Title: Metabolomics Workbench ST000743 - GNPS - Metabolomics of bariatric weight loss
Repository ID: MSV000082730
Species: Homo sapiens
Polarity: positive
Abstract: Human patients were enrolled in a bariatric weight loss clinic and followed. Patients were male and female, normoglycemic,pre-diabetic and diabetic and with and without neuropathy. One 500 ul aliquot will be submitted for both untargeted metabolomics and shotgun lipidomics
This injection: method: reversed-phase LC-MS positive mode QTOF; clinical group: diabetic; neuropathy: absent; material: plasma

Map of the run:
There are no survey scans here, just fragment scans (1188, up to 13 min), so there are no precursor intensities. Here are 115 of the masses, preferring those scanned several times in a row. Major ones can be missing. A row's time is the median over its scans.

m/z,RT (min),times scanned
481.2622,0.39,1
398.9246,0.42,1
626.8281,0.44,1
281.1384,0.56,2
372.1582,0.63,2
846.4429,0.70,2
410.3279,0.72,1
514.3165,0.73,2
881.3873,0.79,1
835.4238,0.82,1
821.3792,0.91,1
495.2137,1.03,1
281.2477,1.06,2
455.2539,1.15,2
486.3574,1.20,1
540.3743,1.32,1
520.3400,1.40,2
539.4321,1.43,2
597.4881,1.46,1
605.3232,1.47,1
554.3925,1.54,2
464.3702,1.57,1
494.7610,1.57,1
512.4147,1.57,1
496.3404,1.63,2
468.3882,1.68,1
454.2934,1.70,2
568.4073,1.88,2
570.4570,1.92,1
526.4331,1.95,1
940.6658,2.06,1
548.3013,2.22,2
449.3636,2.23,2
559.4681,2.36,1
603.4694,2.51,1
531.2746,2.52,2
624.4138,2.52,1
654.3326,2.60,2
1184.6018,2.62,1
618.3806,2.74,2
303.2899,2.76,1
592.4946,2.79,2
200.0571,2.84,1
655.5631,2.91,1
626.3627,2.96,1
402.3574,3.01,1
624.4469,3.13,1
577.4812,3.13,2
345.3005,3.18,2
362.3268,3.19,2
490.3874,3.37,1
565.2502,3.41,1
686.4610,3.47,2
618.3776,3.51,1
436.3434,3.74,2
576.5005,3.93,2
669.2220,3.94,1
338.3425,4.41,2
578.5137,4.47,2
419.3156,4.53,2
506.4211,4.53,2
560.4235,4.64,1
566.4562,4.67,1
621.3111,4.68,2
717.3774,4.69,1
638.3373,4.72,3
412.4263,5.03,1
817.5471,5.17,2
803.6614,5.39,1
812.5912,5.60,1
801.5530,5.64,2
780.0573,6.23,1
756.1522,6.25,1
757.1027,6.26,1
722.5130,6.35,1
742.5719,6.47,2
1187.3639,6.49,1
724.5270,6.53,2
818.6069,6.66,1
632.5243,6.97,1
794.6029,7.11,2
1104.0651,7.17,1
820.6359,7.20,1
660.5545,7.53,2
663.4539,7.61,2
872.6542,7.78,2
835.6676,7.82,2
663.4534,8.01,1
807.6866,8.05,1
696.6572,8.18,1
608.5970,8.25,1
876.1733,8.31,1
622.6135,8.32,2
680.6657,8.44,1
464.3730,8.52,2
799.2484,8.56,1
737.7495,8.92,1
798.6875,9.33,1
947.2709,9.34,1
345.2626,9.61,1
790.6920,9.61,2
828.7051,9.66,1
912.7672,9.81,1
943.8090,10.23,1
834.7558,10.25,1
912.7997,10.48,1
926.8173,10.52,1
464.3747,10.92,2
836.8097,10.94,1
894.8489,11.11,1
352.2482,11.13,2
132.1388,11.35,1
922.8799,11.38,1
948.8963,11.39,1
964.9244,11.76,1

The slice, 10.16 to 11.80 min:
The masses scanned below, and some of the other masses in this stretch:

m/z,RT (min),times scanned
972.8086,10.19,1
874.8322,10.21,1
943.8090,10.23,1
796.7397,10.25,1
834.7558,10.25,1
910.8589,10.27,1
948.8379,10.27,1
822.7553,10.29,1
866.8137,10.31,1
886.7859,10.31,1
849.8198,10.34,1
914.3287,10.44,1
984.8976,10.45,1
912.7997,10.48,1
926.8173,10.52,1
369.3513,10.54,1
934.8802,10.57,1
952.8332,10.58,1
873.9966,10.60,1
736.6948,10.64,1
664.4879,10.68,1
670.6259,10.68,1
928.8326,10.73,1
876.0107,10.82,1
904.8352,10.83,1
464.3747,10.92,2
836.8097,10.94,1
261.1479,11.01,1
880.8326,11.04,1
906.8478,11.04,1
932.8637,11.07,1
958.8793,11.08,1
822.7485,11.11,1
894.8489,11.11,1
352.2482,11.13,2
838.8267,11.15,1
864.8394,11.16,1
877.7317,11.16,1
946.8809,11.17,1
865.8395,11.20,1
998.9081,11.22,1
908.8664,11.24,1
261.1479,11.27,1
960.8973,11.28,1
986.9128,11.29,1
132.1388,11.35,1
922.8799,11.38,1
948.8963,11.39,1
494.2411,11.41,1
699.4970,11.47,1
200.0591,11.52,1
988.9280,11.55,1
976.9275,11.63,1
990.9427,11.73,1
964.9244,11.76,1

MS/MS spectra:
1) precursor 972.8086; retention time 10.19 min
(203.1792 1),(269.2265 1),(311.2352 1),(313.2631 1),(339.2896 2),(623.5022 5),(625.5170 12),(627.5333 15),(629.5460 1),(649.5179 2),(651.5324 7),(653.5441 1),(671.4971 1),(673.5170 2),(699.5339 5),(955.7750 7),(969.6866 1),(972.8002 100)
Ion formula probably C63H106NO6+.
Peaks:
- 269.2265: C20H29+
- 311.2352: C22H31O+
- 339.2896: C21H39O3+
- 623.5022: C41H67O4+
- 625.5170: C41H69O4+
- 627.5333: C41H71O4+
- 649.5179: C43H69O4+
- 651.5324: C43H71O4+
- 673.5170: C45H69O4+
- 699.5339: C47H71O4+
- 955.7750: C63H103O6+ (NH3 lost)
- 972.8002: C63H106NO6+ precursor

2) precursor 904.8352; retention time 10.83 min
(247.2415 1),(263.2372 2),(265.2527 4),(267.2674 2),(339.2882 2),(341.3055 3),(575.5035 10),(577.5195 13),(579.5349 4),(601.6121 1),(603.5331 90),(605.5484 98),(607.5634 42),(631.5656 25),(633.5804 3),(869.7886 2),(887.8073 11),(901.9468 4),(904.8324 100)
Lipid: TG 54:2 (C57H106O6, [M+NH4]+).
Peaks:
- 575.5035: C37H67O4+
- 577.5195: C37H69O4+
- 579.5349: C37H71O4+
- 603.5331: C39H71O4+
- 605.5484: C39H73O4+
- 607.5634: C39H75O4+
- 631.5656: C41H75O4+
- 887.8073: C57H107O6+ (NH3 lost)
- 904.8324: C57H110NO6+ precursor

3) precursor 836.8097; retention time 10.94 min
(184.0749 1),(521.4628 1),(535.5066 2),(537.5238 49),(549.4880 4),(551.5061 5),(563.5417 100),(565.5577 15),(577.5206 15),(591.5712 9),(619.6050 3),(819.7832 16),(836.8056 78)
Ion formula probably C53H106NO5+.
Peaks:
- 537.5238: C35H69O3+
- 551.5061: C35H67O4+
- 563.5417: C37H71O3+
- 565.5577: C37H73O3+
- 591.5712: C39H75O3+
- 819.7832: C53H103O5+ (NH3 lost)
- 836.8056: C53H106NO5+ precursor

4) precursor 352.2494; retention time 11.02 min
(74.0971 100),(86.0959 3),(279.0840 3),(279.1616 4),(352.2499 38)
Ion formula C20H34NO4+; adduct and structure open.
Peaks:
- 74.0971: C4H12N+
- 352.2499: C20H34NO4+ precursor

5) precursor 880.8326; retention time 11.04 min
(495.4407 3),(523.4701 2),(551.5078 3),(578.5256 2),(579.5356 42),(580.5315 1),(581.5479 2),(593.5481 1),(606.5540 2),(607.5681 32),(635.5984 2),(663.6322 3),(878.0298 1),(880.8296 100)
Lipid: TG 52:0 (C55H106O6, [M+NH4]+).
Peaks:
- 495.4407: C31H59O4+
- 523.4701: C33H63O4+
- 579.5356: C37H71O4+
- 607.5681: C39H75O4+
- 635.5984: C41H79O4+
- 663.6322: C43H83O4+
- 880.8296: C55H110NO6+ precursor

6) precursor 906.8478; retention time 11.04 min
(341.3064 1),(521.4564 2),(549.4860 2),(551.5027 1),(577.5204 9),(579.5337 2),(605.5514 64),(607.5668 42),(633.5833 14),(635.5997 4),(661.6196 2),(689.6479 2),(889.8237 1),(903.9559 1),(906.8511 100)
Level 3: TG 54:1 | C57H108O6 | [M+NH4]+. Sum composition; the individual chains are not resolved.
Peaks:
- 577.5204: C37H69O4+
- 605.5514: C39H73O4+
- 607.5668: C39H75O4+
- 633.5833: C41H77O4+
- 635.5997: C41H79O4+
- 906.8511: C57H112NO6+ precursor

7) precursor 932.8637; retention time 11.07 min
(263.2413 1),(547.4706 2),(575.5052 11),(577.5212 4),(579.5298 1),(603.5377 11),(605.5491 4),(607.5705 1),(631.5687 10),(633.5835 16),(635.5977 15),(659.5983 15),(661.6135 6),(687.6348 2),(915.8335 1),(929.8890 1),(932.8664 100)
Lipid: TG 56:2 (C59H110O6, [M+NH4]+).
Peaks:
- 547.4706: C35H63O4+
- 575.5052: C37H67O4+
- 577.5212: C37H69O4+
- 603.5377: C39H71O4+
- 605.5491: C39H73O4+
- 631.5687: C41H75O4+
- 633.5835: C41H77O4+
- 635.5977: C41H79O4+
- 659.5983: C43H79O4+
- 661.6135: C43H81O4+
- 915.8335: C59H111O6+ (NH3 lost)
- 932.8664: C59H114NO6+ precursor

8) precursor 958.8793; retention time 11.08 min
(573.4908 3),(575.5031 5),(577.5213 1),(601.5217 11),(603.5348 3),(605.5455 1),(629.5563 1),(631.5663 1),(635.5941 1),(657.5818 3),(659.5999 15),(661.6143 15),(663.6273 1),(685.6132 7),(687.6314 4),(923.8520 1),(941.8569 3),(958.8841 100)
triacylglycerol; TG 58:3; C61H112O6; [M+NH4]+.
Peaks:
- 573.4908: C37H65O4+
- 575.5031: C37H67O4+
- 577.5213: C37H69O4+
- 601.5217: C39H69O4+
- 603.5348: C39H71O4+
- 631.5663: C41H75O4+
- 635.5941: C41H79O4+
- 657.5818: C43H77O4+
- 659.5999: C43H79O4+
- 661.6143: C43H81O4+
- 663.6273: C43H83O4+
- 685.6132: C45H81O4+
- 687.6314: C45H83O4+
- 941.8569: C61H113O6+ (NH3 lost)
- 958.8841: C61H116NO6+ precursor

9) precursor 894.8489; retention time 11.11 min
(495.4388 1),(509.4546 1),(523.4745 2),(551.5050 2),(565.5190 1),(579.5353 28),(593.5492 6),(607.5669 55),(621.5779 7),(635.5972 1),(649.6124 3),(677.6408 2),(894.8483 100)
[M+NH4]+ of TG 53:0, C56H108O6 (rule-based lipid annotation).
Peaks:
- 579.5353: C37H71O4+
- 593.5492: C38H73O4+
- 607.5669: C39H75O4+
- 649.6124: C42H81O4+
- 894.8483: C56H112NO6+ precursor

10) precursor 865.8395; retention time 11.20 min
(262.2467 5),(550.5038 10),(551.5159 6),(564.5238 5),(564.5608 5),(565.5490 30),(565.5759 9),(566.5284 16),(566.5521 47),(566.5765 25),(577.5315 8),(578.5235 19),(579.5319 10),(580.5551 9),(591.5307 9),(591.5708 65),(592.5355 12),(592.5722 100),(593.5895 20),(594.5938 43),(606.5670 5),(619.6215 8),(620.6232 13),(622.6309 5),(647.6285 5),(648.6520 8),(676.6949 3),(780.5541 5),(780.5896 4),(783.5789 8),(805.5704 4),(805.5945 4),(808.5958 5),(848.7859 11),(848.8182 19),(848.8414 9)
Ion formula probably C55H110NO5+. Class: Glycerolipids. What was isolated is the M+1 isotope of that ion.

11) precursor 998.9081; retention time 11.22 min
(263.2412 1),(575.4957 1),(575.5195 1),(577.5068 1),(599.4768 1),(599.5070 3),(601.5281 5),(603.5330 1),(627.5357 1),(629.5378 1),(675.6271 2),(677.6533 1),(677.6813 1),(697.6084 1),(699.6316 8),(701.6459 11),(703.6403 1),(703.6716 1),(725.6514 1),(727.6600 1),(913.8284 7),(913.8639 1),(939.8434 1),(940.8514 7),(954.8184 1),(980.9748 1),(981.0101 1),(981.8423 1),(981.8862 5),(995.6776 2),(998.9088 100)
Ion formula C64H120NO6+; adduct and structure open. Class: Glycerolipids.
Peaks:
- 599.5070: C39H67O4+
- 627.5357: C41H71O4+
- 675.6271: C44H83O4+
- 677.6813: C45H89O3+
- 699.6316: C46H83O4+
- 701.6459: C46H85O4+
- 727.6600: C48H87O4+
- 913.8639: C60H113O5+ (C4H7NO lost)
- 981.8862: C64H117O6+ (NH3 lost)
- 998.9088: C64H120NO6+ precursor

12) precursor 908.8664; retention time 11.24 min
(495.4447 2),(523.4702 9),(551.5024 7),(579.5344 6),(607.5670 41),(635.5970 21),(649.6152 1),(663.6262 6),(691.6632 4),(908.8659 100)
[M+NH4]+ of TG 54:0, C57H110O6 (rule-based lipid annotation). Sum composition; the individual chains are not resolved.
Peaks:
- 523.4702: C33H63O4+
- 551.5024: C35H67O4+
- 579.5344: C37H71O4+
- 607.5670: C39H75O4+
- 635.5970: C41H79O4+
- 663.6262: C43H83O4+
- 691.6632: C45H87O4+
- 908.8659: C57H114NO6+ precursor

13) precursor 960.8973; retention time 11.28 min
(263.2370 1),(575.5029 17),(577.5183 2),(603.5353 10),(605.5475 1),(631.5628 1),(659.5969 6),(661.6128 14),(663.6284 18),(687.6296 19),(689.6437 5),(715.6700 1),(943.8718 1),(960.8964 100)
Level 3: TG 58:2 | C61H114O6 | [M+NH4]+.
Peaks:
- 575.5029: C37H67O4+
- 577.5183: C37H69O4+
- 603.5353: C39H71O4+
- 659.5969: C43H79O4+
- 661.6128: C43H81O4+
- 663.6284: C43H83O4+
- 687.6296: C45H83O4+
- 689.6437: C45H85O4+
- 943.8718: C61H115O6+ (NH3 lost)
- 960.8964: C61H118NO6+ precursor

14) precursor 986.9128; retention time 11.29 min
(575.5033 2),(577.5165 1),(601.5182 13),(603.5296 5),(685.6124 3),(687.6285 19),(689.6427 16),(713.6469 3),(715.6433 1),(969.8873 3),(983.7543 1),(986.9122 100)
Lipid: TG 60:3 (C63H116O6, [M+NH4]+). Sum composition; the individual chains are not resolved.
Peaks:
- 575.5033: C37H67O4+
- 601.5182: C39H69O4+
- 685.6124: C45H81O4+
- 687.6285: C45H83O4+
- 689.6427: C45H85O4+
- 713.6469: C47H85O4+
- 969.8873: C63H117O6+ (NH3 lost)
- 986.9122: C63H120NO6+ precursor

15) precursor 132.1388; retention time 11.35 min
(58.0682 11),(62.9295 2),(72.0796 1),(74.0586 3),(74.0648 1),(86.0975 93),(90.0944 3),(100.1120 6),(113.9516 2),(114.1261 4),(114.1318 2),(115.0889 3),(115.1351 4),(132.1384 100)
Ion formula probably C7H18NO+. This spectrum alone may not be enough to confirm it.

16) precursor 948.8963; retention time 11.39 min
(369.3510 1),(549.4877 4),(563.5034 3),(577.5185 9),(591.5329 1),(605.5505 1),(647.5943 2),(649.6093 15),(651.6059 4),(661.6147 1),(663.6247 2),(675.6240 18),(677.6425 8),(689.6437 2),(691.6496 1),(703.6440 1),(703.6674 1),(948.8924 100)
Lipid: TG 57:1 (C60H114O6, [M+NH4]+).
Peaks:
- 369.3510: C27H45+
- 549.4877: C35H65O4+
- 563.5034: C36H67O4+
- 577.5185: C37H69O4+
- 605.5505: C39H73O4+
- 647.5943: C42H79O4+
- 649.6093: C42H81O4+
- 661.6147: C43H81O4+
- 677.6425: C44H85O4+
- 689.6437: C45H85O4+
- 948.8924: C60H118NO6+ precursor

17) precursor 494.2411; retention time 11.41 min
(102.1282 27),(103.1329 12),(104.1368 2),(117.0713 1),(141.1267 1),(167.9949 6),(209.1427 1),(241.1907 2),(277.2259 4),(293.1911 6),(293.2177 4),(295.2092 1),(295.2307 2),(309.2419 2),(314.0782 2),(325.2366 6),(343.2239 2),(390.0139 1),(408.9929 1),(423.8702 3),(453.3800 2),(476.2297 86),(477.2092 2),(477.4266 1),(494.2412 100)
Precursor loses H2O to 476.2297. By mass alone: 102.1282 C6H16N+.

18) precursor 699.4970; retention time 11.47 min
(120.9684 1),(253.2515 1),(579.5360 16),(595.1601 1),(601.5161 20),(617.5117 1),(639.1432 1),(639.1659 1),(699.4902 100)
Ion C37H73NaO8P+, likely [M+Na]+ of C37H73O8P; structure open.
Peaks:
- 601.5161: C37H70NaO4+ (H3PO4 lost)
- 617.5117: C37H70NaO5+ (H3O3P lost)
- 699.4902: C37H73NaO8P+ precursor

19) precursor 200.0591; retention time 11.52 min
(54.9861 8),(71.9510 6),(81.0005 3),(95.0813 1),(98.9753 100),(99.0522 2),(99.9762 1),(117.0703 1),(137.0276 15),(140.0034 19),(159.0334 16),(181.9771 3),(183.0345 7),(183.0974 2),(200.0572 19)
Reads as calcium adduct ion (CaC7H14NO3+).

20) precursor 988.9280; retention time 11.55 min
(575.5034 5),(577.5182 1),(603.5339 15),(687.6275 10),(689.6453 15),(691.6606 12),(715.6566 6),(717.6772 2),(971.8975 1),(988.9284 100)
Level 3: TG 60:2 | C63H118O6 | [M+NH4]+.
Peaks:
- 575.5034: C37H67O4+
- 577.5182: C37H69O4+
- 603.5339: C39H71O4+
- 687.6275: C45H83O4+
- 689.6453: C45H85O4+
- 691.6606: C45H87O4+
- 715.6566: C47H87O4+
- 717.6772: C47H89O4+
- 971.8975: C63H119O6+ (NH3 lost)
- 988.9284: C63H122NO6+ precursor

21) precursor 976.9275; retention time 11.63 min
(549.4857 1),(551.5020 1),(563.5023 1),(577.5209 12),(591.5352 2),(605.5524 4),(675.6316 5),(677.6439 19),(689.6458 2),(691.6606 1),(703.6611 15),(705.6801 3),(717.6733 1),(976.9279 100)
triacylglycerol; TG 59:1; C62H118O6; [M+NH4]+.
Peaks:
- 563.5023: C36H67O4+
- 577.5209: C37H69O4+
- 591.5352: C38H71O4+
- 605.5524: C39H73O4+
- 675.6316: C44H83O4+
- 677.6439: C44H85O4+
- 689.6458: C45H85O4+
- 691.6606: C45H87O4+
- 703.6611: C46H87O4+
- 717.6733: C47H89O4+
- 976.9279: C62H122NO6+ precursor

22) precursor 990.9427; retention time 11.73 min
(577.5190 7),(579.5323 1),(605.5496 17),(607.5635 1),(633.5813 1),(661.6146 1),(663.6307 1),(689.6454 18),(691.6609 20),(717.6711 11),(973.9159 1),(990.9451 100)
Lipid: TG 60:1 (C63H120O6, [M+NH4]+).
Peaks:
- 577.5190: C37H69O4+
- 605.5496: C39H73O4+
- 661.6146: C43H81O4+
- 689.6454: C45H85O4+
- 691.6609: C45H87O4+
- 990.9451: C63H124NO6+ precursor

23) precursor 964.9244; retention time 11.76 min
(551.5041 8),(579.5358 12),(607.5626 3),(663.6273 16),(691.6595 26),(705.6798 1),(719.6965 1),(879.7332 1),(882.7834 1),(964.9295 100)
Level 3: TG 58:0 | C61H118O6 | [M+NH4]+. Sum composition; the individual chains are not resolved.
Peaks:
- 551.5041: C35H67O4+
- 579.5358: C37H71O4+
- 607.5626: C39H75O4+
- 663.6273: C43H83O4+
- 691.6595: C45H87O4+
- 964.9295: C61H122NO6+ precursor

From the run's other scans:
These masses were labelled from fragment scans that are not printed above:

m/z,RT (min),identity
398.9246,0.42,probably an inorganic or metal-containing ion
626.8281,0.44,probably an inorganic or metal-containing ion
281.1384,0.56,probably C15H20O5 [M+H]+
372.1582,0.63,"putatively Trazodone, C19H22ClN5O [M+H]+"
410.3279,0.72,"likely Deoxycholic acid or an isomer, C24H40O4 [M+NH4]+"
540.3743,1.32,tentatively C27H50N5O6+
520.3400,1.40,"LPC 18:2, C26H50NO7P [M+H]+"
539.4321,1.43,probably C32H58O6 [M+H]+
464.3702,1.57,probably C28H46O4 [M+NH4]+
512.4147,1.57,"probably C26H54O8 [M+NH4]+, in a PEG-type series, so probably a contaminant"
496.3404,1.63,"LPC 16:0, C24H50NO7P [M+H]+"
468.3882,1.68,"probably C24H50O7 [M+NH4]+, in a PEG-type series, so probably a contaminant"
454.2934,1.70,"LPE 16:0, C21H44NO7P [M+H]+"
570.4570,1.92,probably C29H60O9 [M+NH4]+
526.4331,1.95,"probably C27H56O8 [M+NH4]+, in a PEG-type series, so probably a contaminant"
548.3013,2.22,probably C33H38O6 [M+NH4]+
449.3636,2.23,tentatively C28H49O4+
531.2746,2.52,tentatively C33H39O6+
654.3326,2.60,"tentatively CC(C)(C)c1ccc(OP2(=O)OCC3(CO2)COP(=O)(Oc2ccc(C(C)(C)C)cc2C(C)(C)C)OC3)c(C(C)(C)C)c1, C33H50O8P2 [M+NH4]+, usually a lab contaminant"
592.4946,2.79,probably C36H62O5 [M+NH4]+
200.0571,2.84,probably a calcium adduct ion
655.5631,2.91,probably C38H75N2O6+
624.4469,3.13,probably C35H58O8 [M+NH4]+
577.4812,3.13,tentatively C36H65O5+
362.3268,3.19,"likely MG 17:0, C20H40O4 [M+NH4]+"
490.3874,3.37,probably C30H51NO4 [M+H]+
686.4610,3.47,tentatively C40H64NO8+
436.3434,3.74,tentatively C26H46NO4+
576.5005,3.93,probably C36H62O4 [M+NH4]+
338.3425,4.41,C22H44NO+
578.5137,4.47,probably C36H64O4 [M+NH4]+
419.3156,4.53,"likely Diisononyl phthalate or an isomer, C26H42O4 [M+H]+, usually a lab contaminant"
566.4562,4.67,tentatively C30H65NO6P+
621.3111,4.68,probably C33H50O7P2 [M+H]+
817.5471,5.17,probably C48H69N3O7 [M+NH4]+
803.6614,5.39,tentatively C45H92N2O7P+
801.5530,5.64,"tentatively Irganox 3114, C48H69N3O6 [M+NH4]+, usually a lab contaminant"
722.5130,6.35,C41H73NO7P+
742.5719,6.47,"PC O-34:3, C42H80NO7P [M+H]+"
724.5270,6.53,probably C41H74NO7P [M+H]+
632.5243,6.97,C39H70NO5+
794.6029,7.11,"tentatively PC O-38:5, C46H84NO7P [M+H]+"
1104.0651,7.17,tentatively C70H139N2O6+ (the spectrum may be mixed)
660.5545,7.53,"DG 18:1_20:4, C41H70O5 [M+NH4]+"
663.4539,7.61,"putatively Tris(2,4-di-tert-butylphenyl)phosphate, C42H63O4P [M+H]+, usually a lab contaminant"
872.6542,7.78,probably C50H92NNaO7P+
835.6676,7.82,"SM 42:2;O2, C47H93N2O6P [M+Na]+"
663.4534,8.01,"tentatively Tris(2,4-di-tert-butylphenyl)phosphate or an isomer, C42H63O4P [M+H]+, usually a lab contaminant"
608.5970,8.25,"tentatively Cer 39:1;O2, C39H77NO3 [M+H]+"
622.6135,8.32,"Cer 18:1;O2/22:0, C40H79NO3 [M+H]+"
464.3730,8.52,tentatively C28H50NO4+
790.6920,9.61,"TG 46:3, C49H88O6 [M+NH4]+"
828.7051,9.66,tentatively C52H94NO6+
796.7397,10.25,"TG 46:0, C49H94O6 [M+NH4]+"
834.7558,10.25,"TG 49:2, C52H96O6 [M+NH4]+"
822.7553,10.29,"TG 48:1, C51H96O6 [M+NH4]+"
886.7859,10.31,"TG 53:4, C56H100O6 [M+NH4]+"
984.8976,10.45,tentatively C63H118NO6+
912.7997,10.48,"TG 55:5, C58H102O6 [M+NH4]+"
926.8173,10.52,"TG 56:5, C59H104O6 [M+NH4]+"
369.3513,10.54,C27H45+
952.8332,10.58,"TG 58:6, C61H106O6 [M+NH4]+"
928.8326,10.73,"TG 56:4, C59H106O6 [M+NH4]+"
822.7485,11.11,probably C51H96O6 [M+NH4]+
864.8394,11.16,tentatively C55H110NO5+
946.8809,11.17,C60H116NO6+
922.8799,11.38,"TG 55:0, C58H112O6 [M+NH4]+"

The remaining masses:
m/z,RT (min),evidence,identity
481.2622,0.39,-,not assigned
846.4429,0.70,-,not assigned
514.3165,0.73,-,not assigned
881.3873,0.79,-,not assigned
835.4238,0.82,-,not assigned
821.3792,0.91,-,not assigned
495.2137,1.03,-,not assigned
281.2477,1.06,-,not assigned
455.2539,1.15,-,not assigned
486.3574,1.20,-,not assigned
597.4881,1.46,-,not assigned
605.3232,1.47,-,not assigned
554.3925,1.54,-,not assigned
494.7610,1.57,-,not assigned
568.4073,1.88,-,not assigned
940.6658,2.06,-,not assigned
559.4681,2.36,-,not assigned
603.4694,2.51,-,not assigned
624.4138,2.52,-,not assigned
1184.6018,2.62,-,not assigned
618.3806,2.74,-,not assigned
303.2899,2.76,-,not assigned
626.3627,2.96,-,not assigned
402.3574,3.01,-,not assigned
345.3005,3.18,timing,probably [M+H]+ of the molecule that gives 362.3268 (likely MG 17:0)
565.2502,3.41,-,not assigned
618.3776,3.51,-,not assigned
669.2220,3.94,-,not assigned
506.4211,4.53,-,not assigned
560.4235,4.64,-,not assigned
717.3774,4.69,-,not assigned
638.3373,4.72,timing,probably [M+NH4]+ of the molecule that gives 621.3111 (C33H50O7P2)
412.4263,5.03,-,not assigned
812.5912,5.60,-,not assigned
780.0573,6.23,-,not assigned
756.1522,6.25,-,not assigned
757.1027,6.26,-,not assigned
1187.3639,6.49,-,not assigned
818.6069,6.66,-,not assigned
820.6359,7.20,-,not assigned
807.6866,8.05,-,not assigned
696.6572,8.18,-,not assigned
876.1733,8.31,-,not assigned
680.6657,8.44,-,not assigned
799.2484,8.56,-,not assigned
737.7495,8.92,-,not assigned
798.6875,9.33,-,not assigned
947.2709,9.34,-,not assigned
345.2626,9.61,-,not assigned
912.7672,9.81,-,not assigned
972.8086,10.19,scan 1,tentatively C63H106NO6+
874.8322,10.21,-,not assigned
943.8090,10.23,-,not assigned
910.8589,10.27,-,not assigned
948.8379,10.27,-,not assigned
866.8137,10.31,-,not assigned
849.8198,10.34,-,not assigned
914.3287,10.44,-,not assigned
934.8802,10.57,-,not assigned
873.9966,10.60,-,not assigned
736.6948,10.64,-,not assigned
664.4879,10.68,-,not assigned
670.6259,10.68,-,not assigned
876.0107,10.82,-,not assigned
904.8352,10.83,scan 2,"TG 54:2, C57H106O6 [M+NH4]+"
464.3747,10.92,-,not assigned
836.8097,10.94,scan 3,tentatively C53H106NO5+
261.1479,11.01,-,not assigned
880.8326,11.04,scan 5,"TG 52:0, C55H106O6 [M+NH4]+"
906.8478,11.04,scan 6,"TG 54:1, C57H108O6 [M+NH4]+"
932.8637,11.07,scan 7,"TG 56:2, C59H110O6 [M+NH4]+"
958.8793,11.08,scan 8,"TG 58:3, C61H112O6 [M+NH4]+"
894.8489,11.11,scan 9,"TG 53:0, C56H108O6 [M+NH4]+"
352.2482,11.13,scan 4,C20H34NO4+
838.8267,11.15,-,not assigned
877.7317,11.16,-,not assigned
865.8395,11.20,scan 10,perhaps an isotope peak of C55H110NO5+
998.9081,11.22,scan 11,C64H120NO6+
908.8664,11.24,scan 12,"TG 54:0, C57H110O6 [M+NH4]+"
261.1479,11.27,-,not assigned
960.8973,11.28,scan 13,"TG 58:2, C61H114O6 [M+NH4]+"
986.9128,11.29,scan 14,"TG 60:3, C63H116O6 [M+NH4]+"
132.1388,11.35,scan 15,tentatively C7H18NO+
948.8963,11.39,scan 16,"TG 57:1, C60H114O6 [M+NH4]+"
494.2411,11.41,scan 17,not assigned
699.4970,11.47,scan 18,probably C37H73O8P [M+Na]+
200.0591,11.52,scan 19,probably a calcium adduct ion
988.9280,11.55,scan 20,"TG 60:2, C63H118O6 [M+NH4]+"
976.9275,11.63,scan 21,"TG 59:1, C62H118O6 [M+NH4]+"
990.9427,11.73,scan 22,"TG 60:1, C63H120O6 [M+NH4]+"
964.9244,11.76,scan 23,"TG 58:0, C61H118O6 [M+NH4]+"

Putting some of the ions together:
- At 3.19 min, 2 masses probably come from one molecule, likely MG 17:0 (C20H40O4): 362.3268 [M+NH4]+ and 345.3005 [M+H]+.
- At 4.68 min, 2 masses probably come from one molecule, C33H50O7P2: 621.3111 [M+H]+ and 638.3373 [M+NH4]+.